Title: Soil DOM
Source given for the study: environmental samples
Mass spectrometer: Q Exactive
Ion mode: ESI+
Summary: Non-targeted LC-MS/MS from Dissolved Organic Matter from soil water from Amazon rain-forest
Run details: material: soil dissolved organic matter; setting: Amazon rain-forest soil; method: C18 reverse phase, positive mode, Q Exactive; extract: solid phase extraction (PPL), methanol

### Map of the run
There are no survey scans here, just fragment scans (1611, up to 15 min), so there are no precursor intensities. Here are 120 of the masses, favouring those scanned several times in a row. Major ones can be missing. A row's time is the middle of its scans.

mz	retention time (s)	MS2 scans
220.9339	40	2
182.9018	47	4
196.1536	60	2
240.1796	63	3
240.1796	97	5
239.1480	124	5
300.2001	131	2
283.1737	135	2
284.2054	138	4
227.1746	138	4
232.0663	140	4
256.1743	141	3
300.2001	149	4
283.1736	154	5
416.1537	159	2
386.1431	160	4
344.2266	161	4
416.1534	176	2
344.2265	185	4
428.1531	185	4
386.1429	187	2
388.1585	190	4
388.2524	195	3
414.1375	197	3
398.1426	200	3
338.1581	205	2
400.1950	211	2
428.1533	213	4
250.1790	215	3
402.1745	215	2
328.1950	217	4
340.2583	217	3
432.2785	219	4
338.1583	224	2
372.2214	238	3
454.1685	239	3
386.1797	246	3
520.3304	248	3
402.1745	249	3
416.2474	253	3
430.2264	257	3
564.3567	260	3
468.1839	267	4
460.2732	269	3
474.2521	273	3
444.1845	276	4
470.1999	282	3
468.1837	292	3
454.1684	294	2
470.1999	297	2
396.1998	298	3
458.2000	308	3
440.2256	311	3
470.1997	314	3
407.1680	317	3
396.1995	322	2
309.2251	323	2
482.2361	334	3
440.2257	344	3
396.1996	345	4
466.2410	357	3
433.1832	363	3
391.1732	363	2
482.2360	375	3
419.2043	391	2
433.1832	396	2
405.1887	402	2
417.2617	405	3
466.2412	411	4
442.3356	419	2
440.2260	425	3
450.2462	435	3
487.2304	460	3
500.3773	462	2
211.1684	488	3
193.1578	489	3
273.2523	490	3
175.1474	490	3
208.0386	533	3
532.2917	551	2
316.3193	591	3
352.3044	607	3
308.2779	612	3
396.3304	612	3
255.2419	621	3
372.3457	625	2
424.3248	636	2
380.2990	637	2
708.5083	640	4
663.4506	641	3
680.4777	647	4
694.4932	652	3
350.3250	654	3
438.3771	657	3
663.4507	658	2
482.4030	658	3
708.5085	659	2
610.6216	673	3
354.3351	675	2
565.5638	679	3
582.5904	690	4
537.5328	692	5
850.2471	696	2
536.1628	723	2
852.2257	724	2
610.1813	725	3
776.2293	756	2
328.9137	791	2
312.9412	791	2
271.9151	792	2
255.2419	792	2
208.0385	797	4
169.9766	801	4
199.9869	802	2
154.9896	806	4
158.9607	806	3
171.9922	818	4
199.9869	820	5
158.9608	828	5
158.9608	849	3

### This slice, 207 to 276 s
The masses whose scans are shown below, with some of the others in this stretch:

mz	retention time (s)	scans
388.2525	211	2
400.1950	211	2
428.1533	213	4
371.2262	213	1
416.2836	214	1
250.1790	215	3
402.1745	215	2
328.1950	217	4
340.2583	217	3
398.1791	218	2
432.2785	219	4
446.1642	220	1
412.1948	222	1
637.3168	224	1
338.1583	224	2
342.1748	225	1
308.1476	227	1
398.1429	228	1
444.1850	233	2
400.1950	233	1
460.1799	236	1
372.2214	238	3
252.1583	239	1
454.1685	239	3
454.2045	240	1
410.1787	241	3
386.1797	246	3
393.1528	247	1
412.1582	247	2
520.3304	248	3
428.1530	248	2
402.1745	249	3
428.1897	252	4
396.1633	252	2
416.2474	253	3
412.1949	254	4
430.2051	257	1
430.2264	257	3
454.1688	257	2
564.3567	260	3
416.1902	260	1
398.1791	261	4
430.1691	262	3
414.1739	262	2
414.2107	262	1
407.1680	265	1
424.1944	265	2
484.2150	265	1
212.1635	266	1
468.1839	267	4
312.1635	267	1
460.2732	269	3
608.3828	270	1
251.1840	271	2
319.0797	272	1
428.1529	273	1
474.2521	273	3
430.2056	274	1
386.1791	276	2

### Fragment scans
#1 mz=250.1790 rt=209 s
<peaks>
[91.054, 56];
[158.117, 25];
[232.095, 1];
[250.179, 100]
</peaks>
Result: Ion C15H24NO2+, likely [M]+ of C15H24NO2; structure open.
Candidates, with the chance of each: C[N+](C)(CCCCCC(=O)O)Cc1ccccc1 as [M]+ (in silico): 21% | 8-(benzylamino)octanoic acid, O=C(O)CCCCCCCNCc1ccccc1 as [M+H]+: 3% | none of these: 76%
Annotated peaks: 250.179 C15H24NO2+ (precursor) | 158.117 C8H16NO2+ (loss of C7H8) | 91.054 C7H7+ (loss of C8H17NO2)

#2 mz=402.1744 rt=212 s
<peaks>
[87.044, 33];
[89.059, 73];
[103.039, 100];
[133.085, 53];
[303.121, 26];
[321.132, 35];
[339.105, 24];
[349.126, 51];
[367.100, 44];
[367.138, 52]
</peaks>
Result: Tentative composition C18H28NO9+.
Annotated peaks: 367.138 C18H23O8+ (loss of H2O + NH3) | 349.126 C18H21O7+ (loss of 2 H2O + NH3) | 339.105 C16H19O8+ | 321.132 C17H21O6+ | 303.121 C17H19O5+ | 133.085 C6H13O3+ | 103.039 C4H7O3+ | 89.059 C4H9O2+ | 87.044 C4H7O2+

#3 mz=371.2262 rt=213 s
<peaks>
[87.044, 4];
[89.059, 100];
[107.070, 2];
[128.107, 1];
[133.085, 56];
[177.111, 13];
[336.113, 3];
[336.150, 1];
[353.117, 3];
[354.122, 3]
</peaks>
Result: C16H34O9, seen as [M+H]+; assigned to Octaethylene glycol, OCCOCCOCCOCCOCCOCCOCCOCCO.
Candidates for C16H34O9 [M+H]+, with the chance of each: Octaethylene glycol, OCCOCCOCCOCCOCCOCCOCCOCCO: 92% | none of these: 8%
Annotated peaks: 177.111 C8H17O4+ (loss of C8H18O5) | 133.085 C6H13O3+ | 89.059 C4H9O2+ | 87.044 C4H7O2+

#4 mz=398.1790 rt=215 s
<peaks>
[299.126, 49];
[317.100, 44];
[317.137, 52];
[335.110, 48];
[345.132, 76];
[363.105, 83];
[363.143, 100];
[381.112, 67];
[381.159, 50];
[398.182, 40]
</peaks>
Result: Ion C19H28NO8+, likely [M+NH4]+ of C19H24O8; structure open.
Annotated peaks: 398.182 C19H28NO8+ (precursor) | 363.143 C19H23O7+ (loss of H2O + NH3) | 345.132 C19H21O6+ (loss of 2 H2O + NH3) | 335.110 C17H19O7+ | 317.137 C18H21O5+ | 317.100 C17H17O6+ | 299.126 C18H19O4+

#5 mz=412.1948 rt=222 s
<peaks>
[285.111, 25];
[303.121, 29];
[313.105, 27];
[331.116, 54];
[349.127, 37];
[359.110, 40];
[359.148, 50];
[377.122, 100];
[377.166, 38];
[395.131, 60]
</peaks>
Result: Ion C20H30NO8+, likely [M+NH4]+ of C20H26O8; structure open.
Annotated peaks: 359.148 C20H23O6+ (loss of 2 H2O + NH3) | 349.127 C18H21O7+ | 331.116 C18H19O6+ | 313.105 C18H17O5+ | 303.121 C17H19O5+ | 285.111 C17H17O4+

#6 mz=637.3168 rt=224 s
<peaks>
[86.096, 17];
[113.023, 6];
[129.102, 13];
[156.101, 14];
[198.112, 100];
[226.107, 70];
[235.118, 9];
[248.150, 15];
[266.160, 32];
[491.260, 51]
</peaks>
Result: Losses from the precursor: C6H10O4 to 491.260. Fragments with one fitting formula: 156.101 C8H14NO2+, 129.102 C6H13N2O+, 113.023 C5H5O3+, 86.096 C5H12N+. Possible markers: 86.096 (leucine or isoleucine immonium).

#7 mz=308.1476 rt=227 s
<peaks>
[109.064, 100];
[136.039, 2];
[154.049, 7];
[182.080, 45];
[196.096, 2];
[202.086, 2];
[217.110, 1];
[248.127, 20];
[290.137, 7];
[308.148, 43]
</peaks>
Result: Ion C16H22NO5+, likely [M+H]+ of C16H21NO5; structure open.
Annotated peaks: 308.148 C16H22NO5+ (precursor) | 290.137 C16H20NO4+ (loss of H2O) | 248.127 C14H18NO3+ (loss of C2H4O2) | 182.080 C9H12NO3+ (loss of C7H10O2) | 154.049 C7H8NO3+ (loss of C9H14O2) | 109.064 C7H9O+ (loss of C9H13NO4)

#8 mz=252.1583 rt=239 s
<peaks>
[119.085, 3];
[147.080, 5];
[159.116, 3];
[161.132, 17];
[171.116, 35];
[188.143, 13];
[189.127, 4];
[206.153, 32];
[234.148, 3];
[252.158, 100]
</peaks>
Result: Ion C14H22NO3+, likely [M+H]+ of C14H21NO3; structure open.
Annotated peaks: 252.158 C14H22NO3+ (precursor) | 234.148 C14H20NO2+ (loss of H2O) | 206.153 C13H20NO+ (loss of CH2O2) | 189.127 C13H17O+ (loss of CH5NO2) | 188.143 C13H18N+ (loss of CH2O2 + H2O) | 171.116 C13H15+ | 161.132 C12H17+ (loss of C2H5NO3) | 159.116 C12H15+ (loss of C2H7NO3) | 147.080 C10H11O+ (loss of C4H11NO2) | 119.085 C9H11+ (loss of C5H11NO3)

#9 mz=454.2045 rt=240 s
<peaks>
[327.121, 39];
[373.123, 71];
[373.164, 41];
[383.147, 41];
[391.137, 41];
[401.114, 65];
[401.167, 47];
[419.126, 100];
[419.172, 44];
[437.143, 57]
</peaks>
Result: No annotation.

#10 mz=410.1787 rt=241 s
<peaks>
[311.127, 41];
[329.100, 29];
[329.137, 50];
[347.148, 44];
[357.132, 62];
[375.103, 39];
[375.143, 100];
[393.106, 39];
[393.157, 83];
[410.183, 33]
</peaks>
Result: Ion C20H28NO8+, likely [M+NH4]+ of C20H24O8; structure open. A better scan would help confirm this.
Annotated peaks: 410.183 C20H28NO8+ (precursor) | 375.143 C20H23O7+ (loss of H2O + NH3) | 357.132 C20H21O6+ (loss of 2 H2O + NH3) | 347.148 C19H23O6+ (loss of CH5NO2) | 329.137 C19H21O5+ | 329.100 C18H17O6+ | 311.127 C19H19O4+

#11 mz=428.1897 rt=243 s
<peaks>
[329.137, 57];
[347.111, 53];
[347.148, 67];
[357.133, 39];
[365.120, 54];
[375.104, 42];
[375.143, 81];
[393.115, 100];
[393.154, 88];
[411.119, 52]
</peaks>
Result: Ion C20H30NO9+, likely [M+NH4]+ of C20H26O9; structure open.
Annotated peaks: 393.154 C20H25O8+ (loss of H2O + NH3) | 375.143 C20H23O7+ (loss of 2 H2O + NH3) | 357.133 C20H21O6+ | 347.148 C19H23O6+ | 347.111 C18H19O7+ | 329.137 C19H21O5+

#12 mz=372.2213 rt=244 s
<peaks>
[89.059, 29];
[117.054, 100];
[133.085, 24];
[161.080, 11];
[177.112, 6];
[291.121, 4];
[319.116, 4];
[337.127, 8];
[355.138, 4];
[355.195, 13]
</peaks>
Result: Tentatively COC(=O)COCCOCCOCCOCCOCCOCCO or a related isomer (C15H30O9, [M+NH4]+). Likely class: Carboxylic acids and derivatives.
Candidates for C15H30O9 [M+NH4]+, with the chance of each: COC(=O)COCCOCCOCCOCCOCCOCCO: 17% | O=C(O)CCOCCOCCOCCOCCOCCOCCO: 4% | none of these: 79%
Annotated peaks: 355.195 C15H31O9+ (loss of NH3) | 177.112 C8H17O4+ (loss of C7H17NO5) | 161.080 C7H13O4+ | 133.085 C6H13O3+ | 117.054 C5H9O3+ | 89.059 C4H9O2+

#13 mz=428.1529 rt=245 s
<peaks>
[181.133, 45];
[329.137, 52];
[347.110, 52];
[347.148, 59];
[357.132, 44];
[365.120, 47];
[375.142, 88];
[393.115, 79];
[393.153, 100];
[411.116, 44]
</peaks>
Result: Ion C19H26NO10+, likely [M+NH4]+ of C19H22O10; structure open.
Annotated peaks: 393.115 C19H21O9+ (loss of H2O + NH3) | 347.110 C18H19O7+

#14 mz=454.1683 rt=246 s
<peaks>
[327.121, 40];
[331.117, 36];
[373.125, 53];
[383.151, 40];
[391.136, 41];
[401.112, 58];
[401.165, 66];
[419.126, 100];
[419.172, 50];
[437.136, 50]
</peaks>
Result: Ion C21H28NO10+, likely [M+NH4]+ of C21H24O10; structure open.
Annotated peaks: 391.136 C20H23O8+ (loss of CH5NO2) | 373.125 C20H21O7+ | 331.117 C18H19O6+ (loss of C3H9NO4) | 327.121 C19H19O5+

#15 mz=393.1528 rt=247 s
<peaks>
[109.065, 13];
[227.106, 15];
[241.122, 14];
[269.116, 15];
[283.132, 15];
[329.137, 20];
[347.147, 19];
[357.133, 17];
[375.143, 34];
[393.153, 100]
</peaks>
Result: The ion is C20H25O8+.
Annotated peaks: 393.153 C20H25O8+ (precursor) | 375.143 C20H23O7+ (loss of H2O) | 357.133 C20H21O6+ (loss of 2 H2O) | 347.147 C19H23O6+ (loss of CH2O2) | 329.137 C19H21O5+ (loss of CH2O2 + H2O) | 283.132 C18H19O3+ (loss of C2H6O5) | 269.116 C17H17O3+ (loss of C3H8O5) | 241.122 C16H17O2+ (loss of C4H8O6) | 227.106 C15H15O2+ (loss of C5H10O6) | 109.065 C7H9O+

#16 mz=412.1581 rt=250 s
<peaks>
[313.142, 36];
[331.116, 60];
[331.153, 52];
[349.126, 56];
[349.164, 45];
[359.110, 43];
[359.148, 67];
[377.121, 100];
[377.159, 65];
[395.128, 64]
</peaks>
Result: Ion C19H26NO9+, likely [M+NH4]+ of C19H22O9; structure open.
Annotated peaks: 377.121 C19H21O8+ (loss of H2O + NH3) | 359.110 C19H19O7+ (loss of 2 H2O + NH3) | 349.126 C18H21O7+ (loss of CH5NO2) | 331.116 C18H19O6+

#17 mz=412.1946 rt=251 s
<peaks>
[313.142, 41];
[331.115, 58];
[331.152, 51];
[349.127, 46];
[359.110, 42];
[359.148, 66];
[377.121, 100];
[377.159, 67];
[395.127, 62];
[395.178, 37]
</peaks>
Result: Ion C20H30NO8+, likely [M+NH4]+ of C20H26O8; structure open.
Annotated peaks: 377.159 C20H25O7+ (loss of H2O + NH3) | 359.148 C20H23O6+ (loss of 2 H2O + NH3) | 349.127 C18H21O7+ | 331.152 C19H23O5+ | 331.115 C18H19O6+ | 313.142 C19H21O4+

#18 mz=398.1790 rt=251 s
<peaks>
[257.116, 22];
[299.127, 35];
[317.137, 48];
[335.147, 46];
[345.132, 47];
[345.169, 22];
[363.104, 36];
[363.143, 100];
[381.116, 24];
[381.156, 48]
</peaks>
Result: Ion C19H28NO8+, likely [M+NH4]+ of C19H24O8; structure open.
Annotated peaks: 363.143 C19H23O7+ (loss of H2O + NH3) | 345.132 C19H21O6+ (loss of 2 H2O + NH3) | 335.147 C18H23O6+ (loss of CH5NO2) | 317.137 C18H21O5+ | 299.127 C18H19O4+ | 257.116 C16H17O3+

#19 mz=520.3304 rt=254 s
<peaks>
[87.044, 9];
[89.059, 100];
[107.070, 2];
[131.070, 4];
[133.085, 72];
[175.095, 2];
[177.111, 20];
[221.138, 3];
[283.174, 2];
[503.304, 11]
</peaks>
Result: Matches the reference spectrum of undecaethylene glycol. Formula C22H46O12, ion [M+NH4]+, structure OCCOCCOCCOCCOCCOCCOCCOCCOCCOCCOCCO. Class: Organooxygen compounds.
Annotated peaks: 503.304 C22H47O12+ (loss of NH3) | 221.138 C10H21O5+ | 177.111 C8H17O4+ | 175.095 C8H15O4+ | 133.085 C6H13O3+ | 131.070 C6H11O3+ | 89.059 C4H9O2+ | 87.044 C4H7O2+

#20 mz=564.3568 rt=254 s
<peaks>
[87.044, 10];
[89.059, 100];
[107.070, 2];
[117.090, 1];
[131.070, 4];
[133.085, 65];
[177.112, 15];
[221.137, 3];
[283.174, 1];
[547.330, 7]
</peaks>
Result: C24H50O13, seen as [M+NH4]+. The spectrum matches dodecaethylene glycol, OCCOCCOCCOCCOCCOCCOCCOCCOCCOCCOCCOCCO (MSI level 2). Compound class: Organic oxygen compounds / Organooxygen compounds.
Annotated peaks: 547.330 C24H51O13+ (loss of NH3) | 221.137 C10H21O5+ | 177.112 C8H17O4+ | 133.085 C6H13O3+ | 131.070 C6H11O3+ | 117.090 C6H13O2+ | 89.059 C4H9O2+ | 87.044 C4H7O2+

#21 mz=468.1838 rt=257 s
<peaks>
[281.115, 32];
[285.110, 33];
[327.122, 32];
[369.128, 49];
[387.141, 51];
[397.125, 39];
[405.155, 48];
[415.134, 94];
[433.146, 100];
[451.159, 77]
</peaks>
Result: Ion C22H30NO10+, likely [M+NH4]+ of C22H26O10; structure open.
Annotated peaks: 451.159 C22H27O10+ (loss of NH3) | 433.146 C22H25O9+ (loss of H2O + NH3) | 397.125 C22H21O7+ | 387.141 C21H23O7+ | 327.122 C19H19O5+ | 285.110 C17H17O4+ (loss of C5H13NO6)

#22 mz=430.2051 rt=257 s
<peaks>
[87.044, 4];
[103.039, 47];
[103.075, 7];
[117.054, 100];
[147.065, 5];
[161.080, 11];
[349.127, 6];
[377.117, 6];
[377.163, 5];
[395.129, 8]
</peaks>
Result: Ion C20H32NO9+, likely [M+NH4]+ of C20H28O9; structure open.
Annotated peaks: 349.127 C18H21O7+ | 161.080 C7H13O4+ | 147.065 C6H11O4+ | 117.054 C5H9O3+ | 103.075 C5H11O2+ | 103.039 C4H7O3+ | 87.044 C4H7O2+

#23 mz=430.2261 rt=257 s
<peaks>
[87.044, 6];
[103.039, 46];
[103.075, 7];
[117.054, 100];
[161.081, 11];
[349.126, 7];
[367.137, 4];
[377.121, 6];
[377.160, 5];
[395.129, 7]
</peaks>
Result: Ion C17H36NO11+, likely [M+NH4]+ of C17H32O11; structure open. Likely class: Carboxylic acids and derivatives.
Candidates for C17H32O11 [M+NH4]+, with the chance of each: COC(=O)COCCOCCOCCOCCOCCOCCOCC(=O)O: 44% | none of these: 56%
Annotated peaks: 161.081 C7H13O4+ | 117.054 C5H9O3+ | 103.075 C5H11O2+ | 103.039 C4H7O3+ | 87.044 C4H7O2+

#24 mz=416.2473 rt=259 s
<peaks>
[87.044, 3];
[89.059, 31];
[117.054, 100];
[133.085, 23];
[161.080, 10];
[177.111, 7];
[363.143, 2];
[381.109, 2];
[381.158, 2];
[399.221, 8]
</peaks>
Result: Tentatively COC(=O)COCCOCCOCCOCCOCCOCCOCCO or a related isomer (C17H34O10, [M+NH4]+). Likely class: Carboxylic acids and derivatives.
Candidates for C17H34O10 [M+NH4]+, with the chance of each: COC(=O)COCCOCCOCCOCCOCCOCCOCCO: 38% | none of these: 62%
Annotated peaks: 399.221 C17H35O10+ (loss of NH3) | 177.111 C8H17O4+ | 161.080 C7H13O4+ | 133.085 C6H13O3+ | 117.054 C5H9O3+ | 89.059 C4H9O2+

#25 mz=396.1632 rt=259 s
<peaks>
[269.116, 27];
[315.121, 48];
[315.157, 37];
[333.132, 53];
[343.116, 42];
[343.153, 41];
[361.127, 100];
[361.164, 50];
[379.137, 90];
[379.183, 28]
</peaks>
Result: Ion C19H26NO8+, likely [M+NH4]+ of C19H22O8; structure open.
Annotated peaks: 379.137 C19H23O8+ (loss of NH3) | 361.127 C19H21O7+ (loss of H2O + NH3) | 343.116 C19H19O6+ (loss of 2 H2O + NH3) | 333.132 C18H21O6+ (loss of CH5NO2) | 315.121 C18H19O5+ | 269.116 C17H17O3+

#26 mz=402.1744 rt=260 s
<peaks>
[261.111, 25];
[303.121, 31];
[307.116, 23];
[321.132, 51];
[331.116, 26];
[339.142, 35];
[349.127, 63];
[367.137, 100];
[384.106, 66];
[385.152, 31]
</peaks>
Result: Ion C18H28NO9+, likely [M+NH4]+ of C18H24O9; structure open.
Annotated peaks: 367.137 C18H23O8+ (loss of H2O + NH3) | 349.127 C18H21O7+ (loss of 2 H2O + NH3) | 339.142 C17H23O7+ (loss of CH5NO2) | 331.116 C18H19O6+ | 321.132 C17H21O6+ | 307.116 C16H19O6+ | 303.121 C17H19O5+ | 261.111 C15H17O4+

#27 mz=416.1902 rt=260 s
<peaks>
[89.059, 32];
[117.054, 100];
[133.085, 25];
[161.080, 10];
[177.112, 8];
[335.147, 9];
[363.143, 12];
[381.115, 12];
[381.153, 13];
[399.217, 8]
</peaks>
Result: Tentative composition C19H30NO9+.
Candidates for C19H26O9 [M+NH4]+, with the chance of each: COC(=O)COCCOCCOCCOCCOC(=O)C(=O)c1ccccc1: 31% | none of these: 69%
Annotated peaks: 381.153 C19H25O8+ (loss of H2O + NH3) | 363.143 C19H23O7+ (loss of 2 H2O + NH3) | 335.147 C18H23O6+ | 177.112 C8H17O4+ | 161.080 C7H13O4+ | 133.085 C6H13O3+ | 117.054 C5H9O3+ | 89.059 C4H9O2+

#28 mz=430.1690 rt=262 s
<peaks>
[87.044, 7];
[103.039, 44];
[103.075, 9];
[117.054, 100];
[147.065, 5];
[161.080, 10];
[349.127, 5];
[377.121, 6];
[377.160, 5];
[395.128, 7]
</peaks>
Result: The ion is C19H28NO10+.
Annotated peaks: 377.121 C19H21O8+ (loss of 2 H2O + NH3) | 349.127 C18H21O7+ | 161.080 C7H13O4+ | 147.065 C6H11O4+ | 117.054 C5H9O3+ | 103.075 C5H11O2+ | 103.039 C4H7O3+ | 87.044 C4H7O2+

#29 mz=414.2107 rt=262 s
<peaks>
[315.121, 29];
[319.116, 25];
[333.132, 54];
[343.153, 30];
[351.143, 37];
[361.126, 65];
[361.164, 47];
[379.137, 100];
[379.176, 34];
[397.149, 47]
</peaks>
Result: Ion C20H32NO8+, likely [M+NH4]+ of C20H28O8; structure open.
Annotated peaks: 361.164 C20H25O6+ (loss of 2 H2O + NH3) | 351.143 C18H23O7+ | 343.153 C20H23O5+ | 333.132 C18H21O6+ | 319.116 C17H19O6+ | 315.121 C18H19O5+

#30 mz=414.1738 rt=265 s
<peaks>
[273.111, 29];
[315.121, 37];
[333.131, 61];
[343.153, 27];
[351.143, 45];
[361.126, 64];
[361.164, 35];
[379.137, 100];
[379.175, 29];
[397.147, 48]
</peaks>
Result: Ion C19H28NO9+, likely [M+NH4]+ of C19H24O9; structure open.
Annotated peaks: 397.147 C19H25O9+ (loss of NH3) | 379.137 C19H23O8+ (loss of H2O + NH3) | 361.126 C19H21O7+ (loss of 2 H2O + NH3) | 351.143 C18H23O7+ (loss of CH5NO2) | 333.131 C18H21O6+ | 315.121 C18H19O5+ | 273.111 C16H17O4+

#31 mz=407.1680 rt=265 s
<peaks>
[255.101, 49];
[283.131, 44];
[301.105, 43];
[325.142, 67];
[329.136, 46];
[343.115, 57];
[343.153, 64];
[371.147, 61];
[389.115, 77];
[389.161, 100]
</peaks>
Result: Losses from the precursor: 2 H2O to 371.147, CH2O2 + H2O to 343.153.

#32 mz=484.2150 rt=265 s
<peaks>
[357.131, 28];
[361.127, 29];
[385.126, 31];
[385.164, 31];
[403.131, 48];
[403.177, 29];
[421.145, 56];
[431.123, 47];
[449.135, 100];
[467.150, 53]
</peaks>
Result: Tentative composition C23H34NO10+.

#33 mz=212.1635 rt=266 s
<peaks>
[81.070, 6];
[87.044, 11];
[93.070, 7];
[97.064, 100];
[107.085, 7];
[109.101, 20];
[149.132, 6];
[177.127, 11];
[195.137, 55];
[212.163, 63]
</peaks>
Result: The ion is C12H22NO2+.
Annotated peaks: 212.163 C12H22NO2+ (precursor) | 195.137 C12H19O2+ (loss of NH3) | 177.127 C12H17O+ (loss of H2O + NH3) | 149.132 C11H17+ (loss of CH5NO2) | 109.101 C8H13+ (loss of C4H9NO2) | 107.085 C8H11+ (loss of C4H11NO2) | 97.064 C6H9O+ (loss of C6H13NO) | 93.070 C7H9+ (loss of C5H13NO2) | 87.044 C4H7O2+ (loss of C8H15N) | 81.070 C6H9+ (loss of C6H13NO2)

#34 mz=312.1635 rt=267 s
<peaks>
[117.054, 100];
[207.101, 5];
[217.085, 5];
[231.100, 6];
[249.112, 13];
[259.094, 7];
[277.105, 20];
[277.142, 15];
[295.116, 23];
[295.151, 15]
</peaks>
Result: Ion C12H26NO8+, likely [M+NH4]+ of C12H22O8; structure open.
Candidates for C12H22O8 [M+NH4]+, with the chance of each: COC(=O)COCCOCCOCCOCC(=O)OC: 16% | O=C(O)CCOCCOCCOCCOCCC(=O)O: 6% | none of these: 78%
Annotated peaks: 117.054 C5H9O3+ (loss of C7H17NO5)

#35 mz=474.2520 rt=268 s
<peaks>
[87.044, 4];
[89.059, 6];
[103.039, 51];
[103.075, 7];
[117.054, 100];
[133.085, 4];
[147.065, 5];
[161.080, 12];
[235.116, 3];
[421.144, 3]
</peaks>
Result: Likely COC(=O)COCCOCCOCCOCCOCCOCCOCCOCC(=O)O (C19H36O12, [M+NH4]+). Likely class: Carboxylic acids and derivatives.
Candidates for C19H36O12 [M+NH4]+, with the chance of each: COC(=O)COCCOCCOCCOCCOCCOCCOCCOCC(=O)O: 72% | none of these: 28%
Annotated peaks: 161.080 C7H13O4+ | 147.065 C6H11O4+ | 117.054 C5H9O3+ | 103.075 C5H11O2+ | 103.039 C4H7O3+ | 89.059 C4H9O2+ | 87.044 C4H7O2+

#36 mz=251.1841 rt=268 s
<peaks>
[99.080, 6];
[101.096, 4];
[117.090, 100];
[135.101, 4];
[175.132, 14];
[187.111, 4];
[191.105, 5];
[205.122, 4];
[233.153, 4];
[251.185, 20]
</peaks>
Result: Ion C12H27O5+, likely [M+H]+ of C12H26O5; structure open.
Annotated peaks: 251.185 C12H27O5+ (precursor) | 175.132 C9H19O3+ (loss of C3H8O2) | 117.090 C6H13O2+ (loss of C6H14O3) | 99.080 C6H11O+

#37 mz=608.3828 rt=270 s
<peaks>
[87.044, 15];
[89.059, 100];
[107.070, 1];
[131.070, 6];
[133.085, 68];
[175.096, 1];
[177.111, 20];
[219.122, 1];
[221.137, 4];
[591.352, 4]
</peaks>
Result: Level 3: C26H54O14 | [M+NH4]+ | HO-PEG13-OH or isomer | OCCOCCOCCOCCOCCOCCOCCOCCOCCOCCOCCOCCOCCO.
Annotated peaks: 221.137 C10H21O5+ | 219.122 C10H19O5+ | 177.111 C8H17O4+ | 133.085 C6H13O3+ | 89.059 C4H9O2+ | 87.044 C4H7O2+

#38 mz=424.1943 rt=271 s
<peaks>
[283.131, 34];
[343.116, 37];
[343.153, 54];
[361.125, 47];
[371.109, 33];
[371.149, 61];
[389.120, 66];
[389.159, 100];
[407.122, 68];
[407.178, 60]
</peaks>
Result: Ion C21H30NO8+, likely [M+NH4]+ of C21H26O8; structure open.
Annotated peaks: 389.159 C21H25O7+ (loss of H2O + NH3) | 371.149 C21H23O6+ (loss of 2 H2O + NH3) | 343.153 C20H23O5+ | 343.116 C19H19O6+ | 283.131 C18H19O3+

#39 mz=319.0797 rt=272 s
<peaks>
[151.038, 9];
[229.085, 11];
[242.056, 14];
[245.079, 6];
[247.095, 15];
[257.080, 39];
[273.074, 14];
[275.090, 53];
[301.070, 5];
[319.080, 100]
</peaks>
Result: Ion C16H15O7+, likely [M+H]+ of C16H14O7; structure open.
Annotated peaks: 319.080 C16H15O7+ (precursor) | 301.070 C16H13O6+ (loss of H2O) | 275.090 C15H15O5+ (loss of CO2) | 273.074 C15H13O5+ (loss of CH2O2) | 257.080 C15H13O4+ (loss of CH2O3) | 247.095 C14H15O4+ (loss of C2O3) | 245.079 C14H13O4+ (loss of C2H2O3) | 242.056 C14H10O4+• | 229.085 C14H13O3+ (loss of C2H2O4) | 151.038 C8H7O3+ (loss of C8H8O4)

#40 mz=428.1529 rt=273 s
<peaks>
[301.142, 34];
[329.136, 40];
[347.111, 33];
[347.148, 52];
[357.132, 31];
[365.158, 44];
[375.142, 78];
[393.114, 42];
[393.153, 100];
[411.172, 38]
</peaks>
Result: Ion C19H26NO10+, likely [M+NH4]+ of C19H22O10; structure open.
Annotated peaks: 347.111 C18H19O7+ | 301.142 C18H21O4+ (loss of CH5NO6)

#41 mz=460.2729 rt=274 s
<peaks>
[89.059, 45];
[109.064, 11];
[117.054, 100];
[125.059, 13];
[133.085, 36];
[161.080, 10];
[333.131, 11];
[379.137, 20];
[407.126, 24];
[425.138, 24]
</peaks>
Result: Ion C19H42NO11+, likely [M+NH4]+ of C19H38O11; structure open.
Candidates for C19H38O11 [M+NH4]+, with the chance of each: COC(=O)COCCOCCOCCOCCOCCOCCOCCOCCO: 22% | O=C(O)CCOCCOCCOCCOCCOCCOCCOCCOCCO: 7% | none of these: 71%
Annotated peaks: 161.080 C7H13O4+ | 133.085 C6H13O3+ | 125.059 C7H9O2+ | 117.054 C5H9O3+ | 109.064 C7H9O+ | 89.059 C4H9O2+

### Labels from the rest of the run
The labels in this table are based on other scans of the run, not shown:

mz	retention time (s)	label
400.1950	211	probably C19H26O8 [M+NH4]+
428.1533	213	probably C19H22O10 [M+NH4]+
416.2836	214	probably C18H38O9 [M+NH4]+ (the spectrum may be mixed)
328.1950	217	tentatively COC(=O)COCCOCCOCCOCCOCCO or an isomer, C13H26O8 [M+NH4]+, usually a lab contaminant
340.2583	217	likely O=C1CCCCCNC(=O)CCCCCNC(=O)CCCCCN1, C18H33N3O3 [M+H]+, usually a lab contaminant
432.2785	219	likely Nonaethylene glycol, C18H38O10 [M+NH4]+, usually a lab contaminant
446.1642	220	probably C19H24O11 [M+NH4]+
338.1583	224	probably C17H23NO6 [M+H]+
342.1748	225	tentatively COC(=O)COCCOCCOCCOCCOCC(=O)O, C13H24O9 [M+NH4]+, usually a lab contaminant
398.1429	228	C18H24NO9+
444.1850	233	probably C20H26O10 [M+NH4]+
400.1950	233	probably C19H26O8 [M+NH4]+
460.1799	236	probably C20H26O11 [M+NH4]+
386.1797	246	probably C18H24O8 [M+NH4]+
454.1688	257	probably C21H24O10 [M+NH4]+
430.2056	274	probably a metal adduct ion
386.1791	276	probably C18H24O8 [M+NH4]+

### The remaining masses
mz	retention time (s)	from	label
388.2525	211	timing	probably [M+NH4]+ of the molecule that gives 371.2262 (Octaethylene glycol), usually a lab contaminant
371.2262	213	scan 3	Octaethylene glycol, C16H34O9 [M+H]+, usually a lab contaminant
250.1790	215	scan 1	probably C15H24NO2 [M]+
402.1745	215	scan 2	tentatively C18H28NO9+
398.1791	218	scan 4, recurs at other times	probably C19H24O8 [M+NH4]+ (perhaps background, or a peak's tail)
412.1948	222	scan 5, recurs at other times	probably C20H26O8 [M+NH4]+ (perhaps background, or a peak's tail)
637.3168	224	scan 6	unlabelled
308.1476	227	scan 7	probably C16H21NO5 [M+H]+
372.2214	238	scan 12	tentatively COC(=O)COCCOCCOCCOCCOCCOCCO or an isomer, C15H30O9 [M+NH4]+, usually a lab contaminant
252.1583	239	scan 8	probably C14H21NO3 [M+H]+
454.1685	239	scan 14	probably C21H24O10 [M+NH4]+
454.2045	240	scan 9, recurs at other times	unlabelled (perhaps background, or a peak's tail)
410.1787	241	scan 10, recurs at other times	probably C20H24O8 [M+NH4]+ (perhaps background, or a peak's tail)
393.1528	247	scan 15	C20H25O8+
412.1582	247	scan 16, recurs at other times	probably C19H22O9 [M+NH4]+ (perhaps background, or a peak's tail)
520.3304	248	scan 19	putatively undecaethylene glycol, C22H46O12 [M+NH4]+, usually a lab contaminant
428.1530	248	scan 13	probably C19H22O10 [M+NH4]+
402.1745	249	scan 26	probably C18H24O9 [M+NH4]+
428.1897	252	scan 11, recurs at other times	probably C20H26O9 [M+NH4]+ (perhaps background, or a peak's tail)
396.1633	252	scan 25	probably C19H22O8 [M+NH4]+
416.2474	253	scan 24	tentatively COC(=O)COCCOCCOCCOCCOCCOCCOCCO or an isomer, C17H34O10 [M+NH4]+, usually a lab contaminant
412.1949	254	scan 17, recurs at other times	probably C20H26O8 [M+NH4]+ (perhaps background, or a peak's tail)
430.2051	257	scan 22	probably C20H28O9 [M+NH4]+
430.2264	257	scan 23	probably C17H32O11 [M+NH4]+, in a PEG-type series, so probably a contaminant
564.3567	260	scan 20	putatively dodecaethylene glycol, C24H50O13 [M+NH4]+, usually a lab contaminant
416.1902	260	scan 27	tentatively C19H30NO9+
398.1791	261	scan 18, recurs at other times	probably C19H24O8 [M+NH4]+ (perhaps background, or a peak's tail)
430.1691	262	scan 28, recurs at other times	C19H28NO10+ (perhaps background, or a peak's tail)
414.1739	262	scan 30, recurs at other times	probably C19H24O9 [M+NH4]+ (perhaps background, or a peak's tail)
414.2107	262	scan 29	probably C20H28O8 [M+NH4]+
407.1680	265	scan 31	unlabelled
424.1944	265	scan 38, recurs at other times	probably C21H26O8 [M+NH4]+ (perhaps background, or a peak's tail)
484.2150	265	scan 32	tentatively C23H34NO10+
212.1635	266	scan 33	C12H22NO2+
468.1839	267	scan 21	probably C22H26O10 [M+NH4]+
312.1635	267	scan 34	probably C12H22O8 [M+NH4]+
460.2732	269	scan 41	probably C19H38O11 [M+NH4]+, in a PEG-type series, so probably a contaminant
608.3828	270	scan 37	tentatively HO-PEG13-OH or an isomer, C26H54O14 [M+NH4]+, usually a lab contaminant
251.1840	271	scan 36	probably C12H26O5 [M+H]+
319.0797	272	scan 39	probably C16H14O7 [M+H]+
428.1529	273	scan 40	probably C19H22O10 [M+NH4]+
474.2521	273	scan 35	likely COC(=O)COCCOCCOCCOCCOCCOCCOCCOCC(=O)O, C19H36O12 [M+NH4]+, usually a lab contaminant

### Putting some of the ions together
- At 213 s, 2 masses probably come from one molecule, Octaethylene glycol (C16H34O9), usually a lab contaminant: 371.2262 [M+H]+ and 388.2525 [M+NH4]+.